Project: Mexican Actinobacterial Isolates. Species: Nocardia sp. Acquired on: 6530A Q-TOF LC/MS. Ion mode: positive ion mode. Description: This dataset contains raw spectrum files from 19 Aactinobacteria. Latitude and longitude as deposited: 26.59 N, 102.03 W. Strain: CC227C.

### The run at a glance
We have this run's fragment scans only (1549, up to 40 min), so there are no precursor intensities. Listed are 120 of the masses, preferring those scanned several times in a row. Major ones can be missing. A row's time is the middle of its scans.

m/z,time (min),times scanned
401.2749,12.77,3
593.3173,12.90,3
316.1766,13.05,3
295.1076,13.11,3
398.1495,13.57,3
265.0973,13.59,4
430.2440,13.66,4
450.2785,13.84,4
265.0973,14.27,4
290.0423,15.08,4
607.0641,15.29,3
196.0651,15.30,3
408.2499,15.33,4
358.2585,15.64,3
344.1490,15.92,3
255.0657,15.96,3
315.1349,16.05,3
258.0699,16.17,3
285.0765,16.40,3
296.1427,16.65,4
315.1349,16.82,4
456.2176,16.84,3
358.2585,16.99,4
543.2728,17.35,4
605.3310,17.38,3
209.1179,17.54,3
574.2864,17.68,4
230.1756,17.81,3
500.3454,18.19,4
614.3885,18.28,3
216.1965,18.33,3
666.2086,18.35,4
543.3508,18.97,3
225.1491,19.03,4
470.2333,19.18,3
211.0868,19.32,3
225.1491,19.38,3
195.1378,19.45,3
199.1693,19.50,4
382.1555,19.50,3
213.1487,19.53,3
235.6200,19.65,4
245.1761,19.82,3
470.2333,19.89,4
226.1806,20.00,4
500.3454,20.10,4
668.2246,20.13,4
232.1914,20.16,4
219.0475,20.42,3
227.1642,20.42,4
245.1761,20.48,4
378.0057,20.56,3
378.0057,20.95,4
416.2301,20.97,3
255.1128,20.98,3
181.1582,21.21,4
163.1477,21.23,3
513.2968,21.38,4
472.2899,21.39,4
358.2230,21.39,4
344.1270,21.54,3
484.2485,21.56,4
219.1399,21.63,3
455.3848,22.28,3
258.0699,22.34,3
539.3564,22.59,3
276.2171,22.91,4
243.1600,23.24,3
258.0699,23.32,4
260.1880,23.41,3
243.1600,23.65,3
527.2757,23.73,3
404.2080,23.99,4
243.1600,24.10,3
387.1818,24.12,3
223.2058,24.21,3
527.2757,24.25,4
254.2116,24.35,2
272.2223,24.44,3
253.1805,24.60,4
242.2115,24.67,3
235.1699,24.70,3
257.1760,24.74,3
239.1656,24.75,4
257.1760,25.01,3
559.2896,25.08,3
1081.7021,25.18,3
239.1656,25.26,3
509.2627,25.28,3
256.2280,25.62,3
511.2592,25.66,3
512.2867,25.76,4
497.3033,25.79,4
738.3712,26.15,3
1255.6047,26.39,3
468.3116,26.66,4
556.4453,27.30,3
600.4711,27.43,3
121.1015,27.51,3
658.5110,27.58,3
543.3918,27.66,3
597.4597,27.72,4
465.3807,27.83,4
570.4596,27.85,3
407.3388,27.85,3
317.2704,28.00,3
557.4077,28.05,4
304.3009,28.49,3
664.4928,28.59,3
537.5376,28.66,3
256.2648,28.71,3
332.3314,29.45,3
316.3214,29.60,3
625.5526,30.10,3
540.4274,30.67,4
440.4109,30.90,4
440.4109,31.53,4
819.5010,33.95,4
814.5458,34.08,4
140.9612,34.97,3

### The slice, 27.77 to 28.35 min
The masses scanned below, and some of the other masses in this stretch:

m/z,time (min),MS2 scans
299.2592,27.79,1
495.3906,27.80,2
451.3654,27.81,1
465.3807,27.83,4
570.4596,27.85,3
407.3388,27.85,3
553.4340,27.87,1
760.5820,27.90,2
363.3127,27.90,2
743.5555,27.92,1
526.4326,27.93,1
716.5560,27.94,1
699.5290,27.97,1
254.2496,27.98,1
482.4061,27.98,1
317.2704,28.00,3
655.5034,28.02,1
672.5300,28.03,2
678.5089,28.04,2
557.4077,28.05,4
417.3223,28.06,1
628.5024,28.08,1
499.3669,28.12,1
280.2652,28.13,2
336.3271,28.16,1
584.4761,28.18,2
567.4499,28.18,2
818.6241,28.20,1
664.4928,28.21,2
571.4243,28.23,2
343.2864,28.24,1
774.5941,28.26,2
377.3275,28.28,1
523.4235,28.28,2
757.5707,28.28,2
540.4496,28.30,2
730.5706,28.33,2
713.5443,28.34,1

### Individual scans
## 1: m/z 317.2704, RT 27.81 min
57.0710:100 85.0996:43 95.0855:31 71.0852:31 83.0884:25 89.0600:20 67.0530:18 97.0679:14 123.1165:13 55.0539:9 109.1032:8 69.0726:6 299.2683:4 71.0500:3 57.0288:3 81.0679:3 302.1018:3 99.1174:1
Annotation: Likely the lipid MG 15:0 (C18H36O4, [M+H]+).
Assigned peaks: m/z 123.1165 C9H15+ | m/z 95.0855 C7H11+ | m/z 85.0996 C6H13+ | m/z 71.0852 C5H11+ | m/z 67.0530 C5H7+ | m/z 57.0710 C4H9+ | m/z 55.0539 C4H7+

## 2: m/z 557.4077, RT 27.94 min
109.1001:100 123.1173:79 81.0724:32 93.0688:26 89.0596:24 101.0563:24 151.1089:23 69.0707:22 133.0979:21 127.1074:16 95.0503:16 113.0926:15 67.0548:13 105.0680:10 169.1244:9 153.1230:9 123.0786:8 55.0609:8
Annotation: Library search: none. Formula: undetermined. Low-mass fragments fit 123.1173 C9H15+, 89.0596 C4H9O2+, 69.0707 C5H9+, 67.0548 C5H7+. Often a marker: 89.0596 (polyethylene glycol unit); isomers are possible.

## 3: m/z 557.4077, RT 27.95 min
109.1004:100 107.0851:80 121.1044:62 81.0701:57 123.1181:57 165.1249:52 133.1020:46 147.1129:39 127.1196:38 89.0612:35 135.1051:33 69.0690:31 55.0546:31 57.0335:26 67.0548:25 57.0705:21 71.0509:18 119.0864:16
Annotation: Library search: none. Formula: undetermined. Low-mass fragments fit 123.1181 C9H15+, 89.0612 C4H9O2+, 69.0690 C5H9+, 67.0548 C5H7+, 57.0705 C4H9+, 57.0335 C3H5O+, 55.0546 C4H7+. Often a marker: 89.0612 (polyethylene glycol unit); isomers are possible.

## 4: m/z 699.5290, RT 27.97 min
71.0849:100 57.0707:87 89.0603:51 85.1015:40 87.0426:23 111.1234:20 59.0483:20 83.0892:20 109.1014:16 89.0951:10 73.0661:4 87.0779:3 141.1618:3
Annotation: The ion is C36H75O12+. Class: Organooxygen compounds.
Assigned peaks: m/z 109.1014 C8H13+ | m/z 89.0951 C5H13O+ | m/z 89.0603 C4H9O2+ | m/z 87.0426 C4H7O2+ | m/z 85.1015 C6H13+ | m/z 71.0849 C5H11+ | m/z 59.0483 C3H7O+ | m/z 57.0707 C4H9+

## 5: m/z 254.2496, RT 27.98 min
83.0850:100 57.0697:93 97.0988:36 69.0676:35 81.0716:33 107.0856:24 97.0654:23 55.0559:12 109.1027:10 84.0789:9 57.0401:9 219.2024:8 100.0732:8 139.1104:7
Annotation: The ion is C16H32NO+.
Assigned peaks: m/z 139.1104 C9H15O+ | m/z 109.1027 C8H13+ | m/z 107.0856 C8H11+ | m/z 97.0654 C6H9O+ | m/z 84.0789 C5H10N+ | m/z 83.0850 C6H11+ | m/z 81.0716 C6H9+ | m/z 57.0697 C4H9+ | m/z 55.0559 C4H7+

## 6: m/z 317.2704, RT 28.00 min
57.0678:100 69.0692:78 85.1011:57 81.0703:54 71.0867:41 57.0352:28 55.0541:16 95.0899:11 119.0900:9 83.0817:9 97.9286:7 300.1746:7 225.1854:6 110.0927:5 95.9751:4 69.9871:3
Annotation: Ion C18H37O4+, likely [M+H]+ of C18H36O4; structure open.
Assigned peaks: m/z 85.1011 C6H13+ | m/z 81.0703 C6H9+ | m/z 71.0867 C5H11+ | m/z 69.0692 C5H9+ | m/z 57.0352 C3H5O+ | m/z 55.0541 C4H7+

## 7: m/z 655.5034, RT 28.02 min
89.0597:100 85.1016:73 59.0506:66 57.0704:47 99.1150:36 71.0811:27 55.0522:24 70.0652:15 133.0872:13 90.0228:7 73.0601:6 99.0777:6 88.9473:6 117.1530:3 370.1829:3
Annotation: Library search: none. Formula: undetermined. Low-mass fragments fit 99.1150 C7H15+, 89.0597 C4H9O2+, 85.1016 C6H13+, 70.0652 C4H8N+, 59.0506 C3H7O+, 57.0704 C4H9+, 55.0522 C4H7+. Often a marker: 89.0597 (polyethylene glycol unit); isomers are possible.

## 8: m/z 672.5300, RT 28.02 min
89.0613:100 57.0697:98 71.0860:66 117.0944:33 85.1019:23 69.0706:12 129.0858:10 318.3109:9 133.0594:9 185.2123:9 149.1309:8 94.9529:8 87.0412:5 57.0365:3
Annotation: Ion C34H74NO11+, likely [M+NH4]+ of C34H70O11; structure open.
Assigned peaks: m/z 149.1309 C11H17+ | m/z 89.0613 C4H9O2+ | m/z 85.1019 C6H13+ | m/z 71.0860 C5H11+ | m/z 69.0706 C5H9+ | m/z 57.0697 C4H9+
Candidates for C34H70O11 [M+NH4]+, with the chance of each: CCCCCCCCCCCCCCOCCOCCOCCOCCOCCOCCOCCOCCOCCOCCO: 46% | CCCCCCCCCCCCOCCOCCOCCOCCOCCOCCOCCOCCOCCOCCOCC: 9% | something else: 45%

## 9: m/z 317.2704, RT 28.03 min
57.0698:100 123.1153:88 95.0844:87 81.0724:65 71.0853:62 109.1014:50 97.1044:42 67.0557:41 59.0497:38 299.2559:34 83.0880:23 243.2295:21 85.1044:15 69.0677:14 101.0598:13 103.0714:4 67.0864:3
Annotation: Ion C18H37O4+, likely [M+H]+ of C18H36O4; structure open. A better scan would help confirm this.
Assigned peaks: m/z 299.2559 C18H35O3+ (loss of H2O) | m/z 243.2295 C15H31O2+ (loss of C3H6O2) | m/z 123.1153 C9H15+ | m/z 109.1014 C8H13+ | m/z 101.0598 C5H9O2+ | m/z 95.0844 C7H11+ | m/z 71.0853 C5H11+ | m/z 67.0557 C5H7+ | m/z 59.0497 C3H7O+ | m/z 57.0698 C4H9+

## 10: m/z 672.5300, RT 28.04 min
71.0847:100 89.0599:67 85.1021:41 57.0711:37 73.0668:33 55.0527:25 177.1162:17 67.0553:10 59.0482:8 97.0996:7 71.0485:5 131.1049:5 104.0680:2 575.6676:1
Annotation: Ion C34H74NO11+, likely [M+NH4]+ of C34H70O11; structure open.
Assigned peaks: m/z 131.1049 C7H15O2+ | m/z 97.0996 C7H13+ | m/z 89.0599 C4H9O2+ | m/z 85.1021 C6H13+ | m/z 71.0847 C5H11+ | m/z 71.0485 C4H7O+ | m/z 67.0553 C5H7+ | m/z 59.0482 C3H7O+ | m/z 57.0711 C4H9+ | m/z 55.0527 C4H7+
Candidates for C34H70O11 [M+NH4]+, with the chance of each: CCCCCCCCCCCCCCOCCOCCOCCOCCOCCOCCOCCOCCOCCOCCO: 46% | CCCCCCCCCCCCOCCOCCOCCOCCOCCOCCOCCOCCOCCOCCOCC: 9% | something else: 45%

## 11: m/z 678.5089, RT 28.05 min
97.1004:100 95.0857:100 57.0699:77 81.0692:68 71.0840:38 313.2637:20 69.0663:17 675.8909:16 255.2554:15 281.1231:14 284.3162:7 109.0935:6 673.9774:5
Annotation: A weak lead: PE 31:0, C36H72NO8P, [M+H]+.
Assigned peaks: m/z 97.1004 C7H13+ | m/z 95.0857 C7H11+ | m/z 81.0692 C6H9+ | m/z 71.0840 C5H11+ | m/z 57.0699 C4H9+

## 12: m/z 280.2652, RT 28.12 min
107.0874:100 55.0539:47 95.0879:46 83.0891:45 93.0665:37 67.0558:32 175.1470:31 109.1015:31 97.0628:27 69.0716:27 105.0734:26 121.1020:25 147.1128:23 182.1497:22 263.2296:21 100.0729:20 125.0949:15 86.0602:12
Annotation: The ion is C18H34NO+. Much of the strong signal is not assigned to this ion.

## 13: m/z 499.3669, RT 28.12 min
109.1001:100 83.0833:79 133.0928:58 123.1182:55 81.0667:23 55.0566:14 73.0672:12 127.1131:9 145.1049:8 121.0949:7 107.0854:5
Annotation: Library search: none. Formula: undetermined. Low-mass fragments fit 127.1131 C8H15O+, 123.1182 C9H15+.

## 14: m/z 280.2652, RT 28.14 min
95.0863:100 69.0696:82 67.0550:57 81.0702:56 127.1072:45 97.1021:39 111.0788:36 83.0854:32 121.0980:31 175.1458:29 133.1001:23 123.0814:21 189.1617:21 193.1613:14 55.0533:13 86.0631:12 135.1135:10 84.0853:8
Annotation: The ion is C18H34NO+.
Assigned peaks: m/z 133.1001 C10H13+ | m/z 123.0814 C8H11O+ | m/z 111.0788 C7H11O+ | m/z 97.1021 C7H13+ | m/z 95.0863 C7H11+ | m/z 83.0854 C6H11+ | m/z 81.0702 C6H9+ | m/z 69.0696 C5H9+ | m/z 67.0550 C5H7+ | m/z 55.0533 C4H7+

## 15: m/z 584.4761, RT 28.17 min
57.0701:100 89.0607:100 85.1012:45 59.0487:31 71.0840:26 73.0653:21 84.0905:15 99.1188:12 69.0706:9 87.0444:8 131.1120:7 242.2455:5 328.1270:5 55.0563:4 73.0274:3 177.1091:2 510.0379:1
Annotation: Ion C30H66NO9+, likely [M+NH4]+ of C30H62O9; structure open. Class: Organooxygen compounds.
Assigned peaks: m/z 242.2455 C15H32NO+ | m/z 89.0607 C4H9O2+ | m/z 87.0444 C4H7O2+ | m/z 85.1012 C6H13+ | m/z 73.0653 C4H9O+ | m/z 71.0840 C5H11+ | m/z 69.0706 C5H9+ | m/z 59.0487 C3H7O+ | m/z 57.0701 C4H9+
Candidates for C30H62O9 [M+NH4]+, with the chance of each: CCCCCCCCCCCCCCOCCOCCOCCOCCOCCOCCOCCOCCO: 21% | CCCCCCCCCCCCOCCOCCOCCOCCOCCOCCOCCOCCOCC: 6% | something else: 73%

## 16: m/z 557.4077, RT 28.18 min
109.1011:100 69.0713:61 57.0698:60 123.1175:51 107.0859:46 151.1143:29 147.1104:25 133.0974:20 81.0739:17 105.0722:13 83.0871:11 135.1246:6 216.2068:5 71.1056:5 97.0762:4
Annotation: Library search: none. Formula: undetermined. Low-mass fragments fit 123.1175 C9H15+, 107.0859 C8H11+, 83.0871 C6H11+, 69.0713 C5H9+, 57.0698 C4H9+.

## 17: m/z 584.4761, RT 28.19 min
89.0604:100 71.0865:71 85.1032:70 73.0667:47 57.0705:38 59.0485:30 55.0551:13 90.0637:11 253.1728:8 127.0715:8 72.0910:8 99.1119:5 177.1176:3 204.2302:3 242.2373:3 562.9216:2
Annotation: [M+NH4]+ of C30H62O9; a weak lead is CCCCCCCCCCCCCCOCCOCCOCCOCCOCCOCCOCCOCCO or something close to it. Class: Organooxygen compounds. A better scan would help confirm this.
Assigned peaks: m/z 89.0604 C4H9O2+ | m/z 71.0865 C5H11+ | m/z 59.0485 C3H7O+ | m/z 57.0705 C4H9+ | m/z 55.0551 C4H7+

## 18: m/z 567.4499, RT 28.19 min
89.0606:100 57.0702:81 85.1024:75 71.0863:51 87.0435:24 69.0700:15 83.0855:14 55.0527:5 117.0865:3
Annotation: Elutes with scan 17, and together they fit one molecule, C30H62O9, as [M+NH4]+ there and [M+H]+ here. That would make the ion C30H63O9+.
Assigned peaks: m/z 89.0606 C4H9O2+ | m/z 87.0435 C4H7O2+ | m/z 85.1024 C6H13+ | m/z 83.0855 C6H11+ | m/z 71.0863 C5H11+ | m/z 69.0700 C5H9+ | m/z 57.0702 C4H9+ | m/z 55.0527 C4H7+

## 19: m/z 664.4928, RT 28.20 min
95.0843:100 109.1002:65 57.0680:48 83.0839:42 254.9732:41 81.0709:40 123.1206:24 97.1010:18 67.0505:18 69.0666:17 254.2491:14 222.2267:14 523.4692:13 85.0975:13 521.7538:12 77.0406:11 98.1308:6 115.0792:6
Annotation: Lipid PE 30:0 (C35H70NO8P, [M+H]+); chains and positions are not fixed.
Assigned peaks: m/z 523.4692 C33H63O4+ | m/z 254.2491 C16H32NO+ | m/z 109.1002 C8H13+ | m/z 97.1010 C7H13+ | m/z 95.0843 C7H11+ | m/z 83.0839 C6H11+ | m/z 81.0709 C6H9+ | m/z 57.0680 C4H9+

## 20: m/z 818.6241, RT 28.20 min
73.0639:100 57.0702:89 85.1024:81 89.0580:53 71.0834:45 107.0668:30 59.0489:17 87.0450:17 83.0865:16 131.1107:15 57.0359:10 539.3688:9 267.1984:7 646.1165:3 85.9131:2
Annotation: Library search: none. Formula: undetermined. Low-mass fragments fit 89.0580 C4H9O2+, 87.0450 C4H7O2+, 85.1024 C6H13+, 83.0865 C6H11+, 59.0489 C3H7O+, 57.0702 C4H9+. Often a marker: 89.0580 (polyethylene glycol unit); isomers are possible.

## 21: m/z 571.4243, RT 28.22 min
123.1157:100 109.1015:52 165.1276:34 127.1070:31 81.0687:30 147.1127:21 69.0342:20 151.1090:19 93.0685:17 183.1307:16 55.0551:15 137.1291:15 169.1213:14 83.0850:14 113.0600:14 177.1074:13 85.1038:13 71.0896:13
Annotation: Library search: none. Formula: undetermined. Low-mass fragments fit 109.1015 C8H13+, 83.0850 C6H11+, 55.0551 C4H7+.

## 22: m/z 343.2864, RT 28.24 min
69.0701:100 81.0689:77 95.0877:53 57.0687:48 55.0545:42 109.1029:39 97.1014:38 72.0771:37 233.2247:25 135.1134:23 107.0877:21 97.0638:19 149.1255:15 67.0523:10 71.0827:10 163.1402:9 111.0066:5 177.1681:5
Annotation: A weak lead: MG 17:1, C20H38O4, [M+H]+.
Assigned peaks: m/z 233.2247 C17H29+ | m/z 97.1014 C7H13+ | m/z 97.0638 C6H9O+ | m/z 81.0689 C6H9+ | m/z 69.0701 C5H9+ | m/z 67.0523 C5H7+ | m/z 57.0687 C4H9+ | m/z 55.0545 C4H7+

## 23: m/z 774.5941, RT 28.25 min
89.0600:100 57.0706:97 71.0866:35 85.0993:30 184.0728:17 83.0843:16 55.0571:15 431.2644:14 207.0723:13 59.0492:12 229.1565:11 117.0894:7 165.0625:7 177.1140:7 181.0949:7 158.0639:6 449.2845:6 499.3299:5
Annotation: Ion formula probably C39H84NO13+. A better scan would help confirm this.
Assigned peaks: m/z 229.1565 C16H21O+ | m/z 117.0894 C6H13O2+ | m/z 89.0600 C4H9O2+ | m/z 85.0993 C6H13+ | m/z 83.0843 C6H11+ | m/z 71.0866 C5H11+ | m/z 59.0492 C3H7O+ | m/z 57.0706 C4H9+
Candidates for C39H80O13 [M+NH4]+, with the chance of each: CCCCCCCCCCOCC(C)OCC(C)OCC(C)OCC(C)OCC(C)OCCOCCOCCOCCOCCOCCOCCO (in silico): 11% | something else: 89%

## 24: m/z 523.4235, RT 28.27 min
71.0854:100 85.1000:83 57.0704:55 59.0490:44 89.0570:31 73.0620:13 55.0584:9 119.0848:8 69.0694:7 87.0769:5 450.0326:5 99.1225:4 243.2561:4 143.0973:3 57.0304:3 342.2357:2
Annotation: Ion formula probably C28H59O8+.
Assigned peaks: m/z 119.0848 C9H11+ | m/z 85.1000 C6H13+ | m/z 71.0854 C5H11+ | m/z 69.0694 C5H9+ | m/z 59.0490 C3H7O+ | m/z 57.0704 C4H9+

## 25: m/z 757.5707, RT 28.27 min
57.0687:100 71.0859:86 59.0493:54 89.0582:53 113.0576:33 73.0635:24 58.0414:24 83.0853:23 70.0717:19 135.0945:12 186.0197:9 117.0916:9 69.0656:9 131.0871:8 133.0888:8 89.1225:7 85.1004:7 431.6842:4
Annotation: Ion formula probably C39H81O13+.
Assigned peaks: m/z 131.0871 C10H11+ | m/z 117.0916 C6H13O2+ | m/z 113.0576 C6H9O2+ | m/z 89.0582 C4H9O2+ | m/z 85.1004 C6H13+ | m/z 83.0853 C6H11+ | m/z 73.0635 C4H9O+ | m/z 71.0859 C5H11+ | m/z 59.0493 C3H7O+ | m/z 57.0687 C4H9+

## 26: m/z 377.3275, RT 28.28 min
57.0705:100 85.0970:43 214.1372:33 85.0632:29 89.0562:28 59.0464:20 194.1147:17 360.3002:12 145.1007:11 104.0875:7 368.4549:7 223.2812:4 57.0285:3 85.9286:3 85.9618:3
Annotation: [M+H]+ of C21H44O5; a weak lead is 2-[2-[2-(2-tridecoxyethoxy)ethoxy]ethoxy]ethanol, CCCCCCCCCCCCCOCCOCCOCCOCCO or something close to it.
Assigned peaks: m/z 145.1007 C11H13+ | m/z 85.0632 C5H9O+ | m/z 57.0705 C4H9+

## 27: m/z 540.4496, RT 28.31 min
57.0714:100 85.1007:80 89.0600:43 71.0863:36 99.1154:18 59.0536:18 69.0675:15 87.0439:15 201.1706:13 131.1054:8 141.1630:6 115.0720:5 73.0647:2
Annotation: Ion C28H62NO8+, likely [M+NH4]+ of C28H58O8; structure open. Class: Organooxygen compounds.
Assigned peaks: m/z 141.1630 C10H21+ | m/z 131.1054 C7H15O2+ | m/z 99.1154 C7H15+ | m/z 87.0439 C4H7O2+ | m/z 85.1007 C6H13+ | m/z 71.0863 C5H11+ | m/z 57.0714 C4H9+
Candidates for C28H58O8 [M+NH4]+, with the chance of each: CCCCCCCCCCCCCCOCCOCCOCCOCCOCCOCCOCCO: 13% | CCCCCCCCCCOCC(C)OCC(C)OCC(C)OCC(C)OCCOCCOCCO (in silico): 10% | CCCCCCCCCCCCOCC(C)OCC(C)OCCOCCOCCOCCOCCO: 7% | something else: 70%

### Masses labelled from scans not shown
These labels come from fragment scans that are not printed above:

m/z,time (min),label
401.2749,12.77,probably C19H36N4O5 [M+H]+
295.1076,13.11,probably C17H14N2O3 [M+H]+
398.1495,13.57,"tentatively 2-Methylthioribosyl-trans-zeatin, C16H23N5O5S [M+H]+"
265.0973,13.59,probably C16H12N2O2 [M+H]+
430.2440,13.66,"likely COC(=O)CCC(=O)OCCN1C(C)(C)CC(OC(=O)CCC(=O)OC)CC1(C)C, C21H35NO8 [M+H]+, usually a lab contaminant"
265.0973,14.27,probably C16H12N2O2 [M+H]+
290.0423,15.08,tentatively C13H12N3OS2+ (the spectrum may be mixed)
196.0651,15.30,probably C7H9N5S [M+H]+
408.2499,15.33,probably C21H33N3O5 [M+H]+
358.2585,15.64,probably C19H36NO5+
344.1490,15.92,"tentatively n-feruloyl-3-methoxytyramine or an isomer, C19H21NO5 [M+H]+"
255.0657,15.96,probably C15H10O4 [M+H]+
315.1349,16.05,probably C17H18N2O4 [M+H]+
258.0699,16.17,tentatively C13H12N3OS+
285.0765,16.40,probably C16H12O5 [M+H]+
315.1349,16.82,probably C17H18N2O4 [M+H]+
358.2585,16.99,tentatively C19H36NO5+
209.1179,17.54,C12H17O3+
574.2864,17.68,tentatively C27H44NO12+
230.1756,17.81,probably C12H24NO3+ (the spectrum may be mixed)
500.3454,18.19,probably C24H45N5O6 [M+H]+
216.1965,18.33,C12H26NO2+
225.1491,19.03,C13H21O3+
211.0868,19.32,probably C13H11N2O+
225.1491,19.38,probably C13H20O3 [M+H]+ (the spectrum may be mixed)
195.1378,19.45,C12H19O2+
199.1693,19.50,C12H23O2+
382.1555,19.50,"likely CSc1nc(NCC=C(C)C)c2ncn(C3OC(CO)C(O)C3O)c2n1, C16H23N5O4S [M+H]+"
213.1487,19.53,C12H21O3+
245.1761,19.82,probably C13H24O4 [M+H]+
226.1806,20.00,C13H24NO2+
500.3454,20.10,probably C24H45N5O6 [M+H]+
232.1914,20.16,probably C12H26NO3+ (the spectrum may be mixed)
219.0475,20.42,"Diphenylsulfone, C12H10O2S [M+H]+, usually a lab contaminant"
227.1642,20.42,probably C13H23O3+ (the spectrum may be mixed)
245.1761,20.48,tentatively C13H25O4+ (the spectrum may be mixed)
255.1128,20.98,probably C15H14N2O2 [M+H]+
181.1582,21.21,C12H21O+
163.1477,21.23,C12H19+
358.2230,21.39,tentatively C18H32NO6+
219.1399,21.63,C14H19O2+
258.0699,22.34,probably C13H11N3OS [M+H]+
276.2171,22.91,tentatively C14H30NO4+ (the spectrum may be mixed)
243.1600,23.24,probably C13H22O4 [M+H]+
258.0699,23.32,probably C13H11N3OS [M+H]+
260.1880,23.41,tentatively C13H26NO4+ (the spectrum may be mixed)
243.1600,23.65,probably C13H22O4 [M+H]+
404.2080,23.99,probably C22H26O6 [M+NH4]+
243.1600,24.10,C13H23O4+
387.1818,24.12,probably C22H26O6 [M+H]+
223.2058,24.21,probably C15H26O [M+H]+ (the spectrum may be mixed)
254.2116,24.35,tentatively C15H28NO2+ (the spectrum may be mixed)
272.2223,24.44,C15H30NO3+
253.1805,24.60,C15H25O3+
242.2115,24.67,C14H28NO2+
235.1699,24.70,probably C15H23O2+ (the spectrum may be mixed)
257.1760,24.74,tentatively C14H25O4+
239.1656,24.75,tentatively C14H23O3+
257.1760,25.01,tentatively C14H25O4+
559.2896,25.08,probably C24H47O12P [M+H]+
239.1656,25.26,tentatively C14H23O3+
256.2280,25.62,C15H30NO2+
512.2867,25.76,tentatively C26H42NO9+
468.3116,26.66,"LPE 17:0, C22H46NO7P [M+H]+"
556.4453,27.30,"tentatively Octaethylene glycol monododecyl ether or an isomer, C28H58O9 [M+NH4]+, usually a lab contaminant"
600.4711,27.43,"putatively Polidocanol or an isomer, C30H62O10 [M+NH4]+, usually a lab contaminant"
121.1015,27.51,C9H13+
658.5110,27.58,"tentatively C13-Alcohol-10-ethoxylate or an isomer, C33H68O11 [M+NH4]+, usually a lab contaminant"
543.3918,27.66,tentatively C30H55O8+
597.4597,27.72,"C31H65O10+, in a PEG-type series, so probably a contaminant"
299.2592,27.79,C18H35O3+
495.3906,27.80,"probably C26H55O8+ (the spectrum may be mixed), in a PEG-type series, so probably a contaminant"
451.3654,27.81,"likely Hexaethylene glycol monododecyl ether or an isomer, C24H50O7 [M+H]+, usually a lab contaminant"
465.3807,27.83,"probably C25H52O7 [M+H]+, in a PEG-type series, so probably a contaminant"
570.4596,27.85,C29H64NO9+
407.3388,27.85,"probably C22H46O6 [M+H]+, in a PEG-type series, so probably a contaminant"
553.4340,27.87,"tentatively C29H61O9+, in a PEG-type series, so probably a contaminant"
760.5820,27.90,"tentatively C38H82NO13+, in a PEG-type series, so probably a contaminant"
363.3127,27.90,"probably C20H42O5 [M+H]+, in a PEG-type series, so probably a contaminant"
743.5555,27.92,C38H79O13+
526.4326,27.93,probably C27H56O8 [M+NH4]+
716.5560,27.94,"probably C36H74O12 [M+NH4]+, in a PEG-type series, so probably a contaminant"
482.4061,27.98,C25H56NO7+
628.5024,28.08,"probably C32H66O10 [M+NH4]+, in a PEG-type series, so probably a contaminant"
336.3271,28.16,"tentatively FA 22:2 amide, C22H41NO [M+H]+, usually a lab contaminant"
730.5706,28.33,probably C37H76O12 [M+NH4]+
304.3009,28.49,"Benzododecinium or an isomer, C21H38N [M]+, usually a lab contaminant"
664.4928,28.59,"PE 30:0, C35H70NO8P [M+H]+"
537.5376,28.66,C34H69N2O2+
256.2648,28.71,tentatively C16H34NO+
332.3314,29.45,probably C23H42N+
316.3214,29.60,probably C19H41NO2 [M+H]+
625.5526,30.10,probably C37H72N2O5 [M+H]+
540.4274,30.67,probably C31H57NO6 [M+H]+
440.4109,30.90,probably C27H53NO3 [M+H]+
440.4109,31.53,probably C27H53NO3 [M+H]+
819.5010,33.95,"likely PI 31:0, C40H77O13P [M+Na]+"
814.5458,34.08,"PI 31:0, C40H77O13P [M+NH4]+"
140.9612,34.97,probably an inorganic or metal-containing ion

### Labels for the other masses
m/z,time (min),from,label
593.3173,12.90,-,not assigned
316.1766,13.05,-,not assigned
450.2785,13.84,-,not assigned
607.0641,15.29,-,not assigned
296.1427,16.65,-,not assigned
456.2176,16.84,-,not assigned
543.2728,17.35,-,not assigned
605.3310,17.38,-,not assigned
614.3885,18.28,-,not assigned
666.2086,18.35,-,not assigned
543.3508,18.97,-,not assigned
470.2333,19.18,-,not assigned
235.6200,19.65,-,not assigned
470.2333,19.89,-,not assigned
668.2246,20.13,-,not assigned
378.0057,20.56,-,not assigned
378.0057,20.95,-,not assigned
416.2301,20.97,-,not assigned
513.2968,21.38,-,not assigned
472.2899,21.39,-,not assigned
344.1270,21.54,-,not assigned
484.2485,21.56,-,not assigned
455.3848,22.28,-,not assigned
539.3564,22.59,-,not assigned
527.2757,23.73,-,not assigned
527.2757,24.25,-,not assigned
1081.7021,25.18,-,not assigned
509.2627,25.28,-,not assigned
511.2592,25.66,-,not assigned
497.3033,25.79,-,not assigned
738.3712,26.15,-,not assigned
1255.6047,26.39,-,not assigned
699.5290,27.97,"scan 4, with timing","probably [M+H]+ of the molecule that gives 716.5560 (C36H74O12), in a PEG-type series, so probably a contaminant"
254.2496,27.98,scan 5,C16H32NO+
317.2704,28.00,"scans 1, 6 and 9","likely MG 15:0, C18H36O4 [M+H]+"
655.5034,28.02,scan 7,not assigned
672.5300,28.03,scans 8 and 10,"probably C34H70O11 [M+NH4]+, in a PEG-type series, so probably a contaminant"
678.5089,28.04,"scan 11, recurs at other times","tentatively PE 31:0, C36H72NO8P [M+H]+ (perhaps background, or a peak's tail)"
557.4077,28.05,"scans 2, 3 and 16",not assigned
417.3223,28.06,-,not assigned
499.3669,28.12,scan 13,not assigned
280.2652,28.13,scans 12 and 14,probably C18H34NO+ (the spectrum may be mixed)
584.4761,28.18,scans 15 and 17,"tentatively CCCCCCCCCCCCCCOCCOCCOCCOCCOCCOCCOCCOCCO or an isomer, C30H62O9 [M+NH4]+, usually a lab contaminant"
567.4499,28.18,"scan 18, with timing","probably [M+H]+ of the molecule that gives 584.4761 (tentatively CCCCCCCCCCCCCCOCCOCCOCCOCCOCCOCCOCCOCCO or an isomer), usually a lab contaminant"
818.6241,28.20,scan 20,not assigned
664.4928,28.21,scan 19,"PE 30:0, C35H70NO8P [M+H]+"
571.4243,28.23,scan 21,not assigned
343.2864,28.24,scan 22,"tentatively MG 17:1, C20H38O4 [M+H]+"
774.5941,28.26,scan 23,tentatively C39H84NO13+
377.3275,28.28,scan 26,"tentatively 2-[2-[2-(2-tridecoxyethoxy)ethoxy]ethoxy]ethanol or an isomer, C21H44O5 [M+H]+, usually a lab contaminant"
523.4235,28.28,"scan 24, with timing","probably [M+H]+ of the molecule that gives 540.4496 (C28H58O8), in a PEG-type series, so probably a contaminant"
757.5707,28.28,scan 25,tentatively C39H81O13+
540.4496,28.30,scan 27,"probably C28H58O8 [M+NH4]+, in a PEG-type series, so probably a contaminant"
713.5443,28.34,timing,probably [M+H]+ of the molecule that gives 730.5706 (C37H76O12)

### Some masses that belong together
- At 27.94 min, 2 masses probably come from one molecule, C36H74O12, in a PEG-type series, so probably a contaminant: 716.5560 [M+NH4]+ and 699.5290 [M+H]+.
- At 28.18 min, 2 masses probably come from one molecule, tentatively CCCCCCCCCCCCCCOCCOCCOCCOCCOCCOCCOCCOCCO or an isomer (C30H62O9), usually a lab contaminant: 584.4761 [M+NH4]+ and 567.4499 [M+H]+.
- At 28.30 min, 2 masses probably come from one molecule, C28H58O8, in a PEG-type series, so probably a contaminant: 540.4496 [M+NH4]+ and 523.4235 [M+H]+.
- At 28.33 min, 2 masses probably come from one molecule, C37H76O12: 730.5706 [M+NH4]+ and 713.5443 [M+H]+.